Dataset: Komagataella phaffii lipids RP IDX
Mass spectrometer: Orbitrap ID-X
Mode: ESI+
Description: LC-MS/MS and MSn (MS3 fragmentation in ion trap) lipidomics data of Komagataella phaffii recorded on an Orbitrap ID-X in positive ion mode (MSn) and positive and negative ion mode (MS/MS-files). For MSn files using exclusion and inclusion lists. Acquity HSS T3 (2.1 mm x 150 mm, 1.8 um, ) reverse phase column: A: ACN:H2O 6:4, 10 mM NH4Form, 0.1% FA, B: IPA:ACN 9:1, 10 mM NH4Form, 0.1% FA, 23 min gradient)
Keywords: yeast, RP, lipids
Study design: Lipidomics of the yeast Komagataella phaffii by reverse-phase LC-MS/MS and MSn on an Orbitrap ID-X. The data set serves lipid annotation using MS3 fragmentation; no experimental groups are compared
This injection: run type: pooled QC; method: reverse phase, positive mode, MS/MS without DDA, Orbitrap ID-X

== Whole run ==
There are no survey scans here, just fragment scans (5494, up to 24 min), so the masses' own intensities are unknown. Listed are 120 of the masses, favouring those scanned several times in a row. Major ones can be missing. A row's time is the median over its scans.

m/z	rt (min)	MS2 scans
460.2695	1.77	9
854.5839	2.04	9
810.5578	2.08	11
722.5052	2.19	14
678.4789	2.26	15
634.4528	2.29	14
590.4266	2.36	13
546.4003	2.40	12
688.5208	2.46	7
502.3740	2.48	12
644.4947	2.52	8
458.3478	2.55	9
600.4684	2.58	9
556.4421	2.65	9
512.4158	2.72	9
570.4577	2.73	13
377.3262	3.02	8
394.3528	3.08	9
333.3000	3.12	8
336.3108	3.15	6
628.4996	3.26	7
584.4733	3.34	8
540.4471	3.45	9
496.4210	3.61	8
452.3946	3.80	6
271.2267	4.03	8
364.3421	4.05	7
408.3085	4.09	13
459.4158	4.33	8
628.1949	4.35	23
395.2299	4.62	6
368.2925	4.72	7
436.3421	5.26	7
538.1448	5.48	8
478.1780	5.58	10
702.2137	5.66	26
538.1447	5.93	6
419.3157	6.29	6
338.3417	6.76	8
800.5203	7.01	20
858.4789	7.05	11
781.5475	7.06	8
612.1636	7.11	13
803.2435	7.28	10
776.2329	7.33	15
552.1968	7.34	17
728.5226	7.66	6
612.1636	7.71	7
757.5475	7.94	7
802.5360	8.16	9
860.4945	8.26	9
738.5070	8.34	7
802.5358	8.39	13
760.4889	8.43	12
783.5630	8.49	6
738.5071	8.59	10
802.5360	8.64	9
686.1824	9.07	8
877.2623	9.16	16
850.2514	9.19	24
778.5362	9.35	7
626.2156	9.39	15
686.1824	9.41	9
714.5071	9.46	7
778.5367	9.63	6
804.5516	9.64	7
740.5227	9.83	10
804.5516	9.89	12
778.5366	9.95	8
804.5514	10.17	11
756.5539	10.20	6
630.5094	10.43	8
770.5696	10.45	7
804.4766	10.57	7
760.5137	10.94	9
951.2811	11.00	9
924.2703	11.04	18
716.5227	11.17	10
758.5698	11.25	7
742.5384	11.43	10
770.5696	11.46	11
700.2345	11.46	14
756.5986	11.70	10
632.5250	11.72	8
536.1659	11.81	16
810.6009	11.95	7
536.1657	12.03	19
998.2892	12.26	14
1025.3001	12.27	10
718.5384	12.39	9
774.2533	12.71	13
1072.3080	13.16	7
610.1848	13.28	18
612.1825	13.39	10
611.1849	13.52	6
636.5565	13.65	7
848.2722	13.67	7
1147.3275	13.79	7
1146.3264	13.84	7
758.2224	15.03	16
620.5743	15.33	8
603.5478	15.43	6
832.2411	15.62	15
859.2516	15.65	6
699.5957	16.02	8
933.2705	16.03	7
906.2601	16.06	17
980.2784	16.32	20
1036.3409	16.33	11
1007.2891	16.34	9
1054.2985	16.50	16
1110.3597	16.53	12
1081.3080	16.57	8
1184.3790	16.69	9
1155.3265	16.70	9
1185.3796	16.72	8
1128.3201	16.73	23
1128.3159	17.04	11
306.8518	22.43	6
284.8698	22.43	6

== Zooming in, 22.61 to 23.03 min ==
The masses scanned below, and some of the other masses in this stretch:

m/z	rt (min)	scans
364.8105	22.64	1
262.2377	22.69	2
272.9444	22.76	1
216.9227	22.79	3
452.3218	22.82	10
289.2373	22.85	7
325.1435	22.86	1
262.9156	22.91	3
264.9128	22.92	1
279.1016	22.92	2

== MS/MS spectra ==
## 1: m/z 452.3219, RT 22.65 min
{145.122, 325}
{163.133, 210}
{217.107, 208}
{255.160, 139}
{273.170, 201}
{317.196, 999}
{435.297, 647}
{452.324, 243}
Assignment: Best ion formula, uncertain: C22H46NO8+.

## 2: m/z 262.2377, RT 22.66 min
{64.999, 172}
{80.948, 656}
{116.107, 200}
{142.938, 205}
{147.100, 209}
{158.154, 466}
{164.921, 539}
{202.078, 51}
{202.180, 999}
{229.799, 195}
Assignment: Likely formula C14H31NO3 ([M+H]+, ion C14H32NO3+). Much of the strong signal is not assigned to this ion.

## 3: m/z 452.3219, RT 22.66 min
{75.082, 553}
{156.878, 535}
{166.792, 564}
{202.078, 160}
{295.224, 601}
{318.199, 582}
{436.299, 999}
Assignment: Best ion formula, uncertain: C22H46NO8+. This scan alone may not settle the call. Much of the strong signal is not assigned to this ion.

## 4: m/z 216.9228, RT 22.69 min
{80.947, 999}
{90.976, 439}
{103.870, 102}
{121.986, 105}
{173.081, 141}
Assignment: Probably not a sample metabolite as such: salt cluster ion, C2H2O4ClNa4+. (p = 0.97)

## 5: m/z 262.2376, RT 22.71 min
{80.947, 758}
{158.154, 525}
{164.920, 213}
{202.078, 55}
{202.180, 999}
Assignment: Likely formula C14H31NO3 ([M+H]+, ion C14H32NO3+). (p = 0.73).
Annotated peaks:
  202.180 C11H24NO2+
  158.154 C9H20NO+
Structure candidates for C14H31NO3 [M+H]+, most likely first:
  2-ethoxy-N,N-bis(2-propan-2-yloxyethyl)ethanamine, CCOCCN(CCOC(C)C)CCOC(C)C 9%
  CCCOCCN(CCOCC)CCOCCC (in silico) 8%
  other 83%

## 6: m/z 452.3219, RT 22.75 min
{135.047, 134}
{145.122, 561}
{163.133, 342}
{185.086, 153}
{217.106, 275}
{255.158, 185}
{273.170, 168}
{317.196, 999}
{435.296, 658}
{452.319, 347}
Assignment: Best ion formula, uncertain: C22H46NO8+.

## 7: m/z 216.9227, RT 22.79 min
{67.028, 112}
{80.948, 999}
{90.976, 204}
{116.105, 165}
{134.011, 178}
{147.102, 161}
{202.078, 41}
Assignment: Probably not a sample metabolite as such: salt cluster ion, C2H2O4ClNa4+. This scan alone may not settle the call. (p = 0.95)

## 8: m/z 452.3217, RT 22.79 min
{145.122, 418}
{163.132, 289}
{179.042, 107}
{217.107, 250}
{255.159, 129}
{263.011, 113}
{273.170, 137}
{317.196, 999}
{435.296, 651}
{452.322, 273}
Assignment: Best ion formula, uncertain: C22H46NO8+.

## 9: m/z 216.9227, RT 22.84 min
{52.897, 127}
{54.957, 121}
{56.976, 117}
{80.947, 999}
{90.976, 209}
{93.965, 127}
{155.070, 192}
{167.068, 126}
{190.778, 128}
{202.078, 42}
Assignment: Reads as inorganic or metal-containing ion. (p = 0.65)

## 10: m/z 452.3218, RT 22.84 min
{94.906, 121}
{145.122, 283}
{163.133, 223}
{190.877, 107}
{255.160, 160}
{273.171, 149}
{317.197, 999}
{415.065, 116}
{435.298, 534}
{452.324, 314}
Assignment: Small ions: 163.133 C8H19O3+, 145.122 C8H17O2+.

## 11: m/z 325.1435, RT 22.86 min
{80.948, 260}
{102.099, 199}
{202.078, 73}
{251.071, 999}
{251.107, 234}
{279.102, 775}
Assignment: Likely formula C20H20O4 ([M+H]+, ion C20H21O4+).

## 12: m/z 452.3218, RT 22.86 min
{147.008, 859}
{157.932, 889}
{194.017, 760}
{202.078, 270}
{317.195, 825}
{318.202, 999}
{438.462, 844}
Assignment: Best ion formula, uncertain: C22H46NO8+. This scan alone may not settle the call. Much of the strong signal is not assigned to this ion.

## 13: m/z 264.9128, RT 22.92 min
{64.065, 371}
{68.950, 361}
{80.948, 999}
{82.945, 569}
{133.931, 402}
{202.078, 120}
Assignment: Reads as inorganic or metal-containing ion. (p = 0.65)

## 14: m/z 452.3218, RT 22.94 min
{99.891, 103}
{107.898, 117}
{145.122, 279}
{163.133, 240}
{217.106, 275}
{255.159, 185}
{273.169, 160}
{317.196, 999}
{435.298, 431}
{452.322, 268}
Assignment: Small ions: 163.133 C8H19O3+, 145.122 C8H17O2+.

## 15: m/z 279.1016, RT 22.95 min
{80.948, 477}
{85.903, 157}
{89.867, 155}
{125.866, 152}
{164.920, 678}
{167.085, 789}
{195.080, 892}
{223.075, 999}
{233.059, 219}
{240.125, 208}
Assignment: Best ion formula, uncertain: C18H15O3+. (p = 0.57).
Annotated peaks:
  233.059 C16H9O2+
  223.075 C15H11O2+
  195.080 C14H11O+
  167.085 C13H11+

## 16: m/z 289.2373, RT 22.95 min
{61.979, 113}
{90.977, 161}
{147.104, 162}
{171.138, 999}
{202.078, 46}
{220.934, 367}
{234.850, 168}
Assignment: Likely formula C16H32O4 ([M+H]+, ion C16H33O4+). (p = 0.97).
Annotated peaks:
  171.138 C10H19O2+
Structure candidates for C16H32O4 [M+H]+, most likely first:
  2-(2-butoxyethoxy)ethyl octanoate, CCCCCCCC(=O)OCCOCCOCCCC 13%
  2-(2-butoxyethoxy)ethyl 2-ethylhexanoate, CCCCOCCOCCOC(=O)C(CC)CCCC 13%
  other 74%

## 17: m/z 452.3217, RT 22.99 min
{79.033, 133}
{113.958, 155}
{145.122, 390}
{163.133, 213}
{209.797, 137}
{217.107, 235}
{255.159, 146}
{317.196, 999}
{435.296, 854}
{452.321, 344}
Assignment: Best ion formula, uncertain: C22H46NO8+.

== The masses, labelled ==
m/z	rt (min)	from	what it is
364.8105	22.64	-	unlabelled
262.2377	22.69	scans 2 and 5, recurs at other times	probably C14H31NO3 [M+H]+ (the spectrum may be mixed) (perhaps background, or a peak's tail)
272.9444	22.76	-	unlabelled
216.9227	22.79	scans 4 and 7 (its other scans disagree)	probably a salt cluster ion
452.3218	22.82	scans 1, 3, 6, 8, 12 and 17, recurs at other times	tentatively C22H46NO8+ (perhaps background, or a peak's tail)
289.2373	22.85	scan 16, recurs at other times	probably C16H32O4 [M+H]+ (perhaps background, or a peak's tail)
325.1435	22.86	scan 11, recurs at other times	probably C20H20O4 [M+H]+ (perhaps background, or a peak's tail)
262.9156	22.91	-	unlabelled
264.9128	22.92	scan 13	probably an inorganic or metal-containing ion
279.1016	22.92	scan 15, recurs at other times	tentatively C18H15O3+ (perhaps background, or a peak's tail)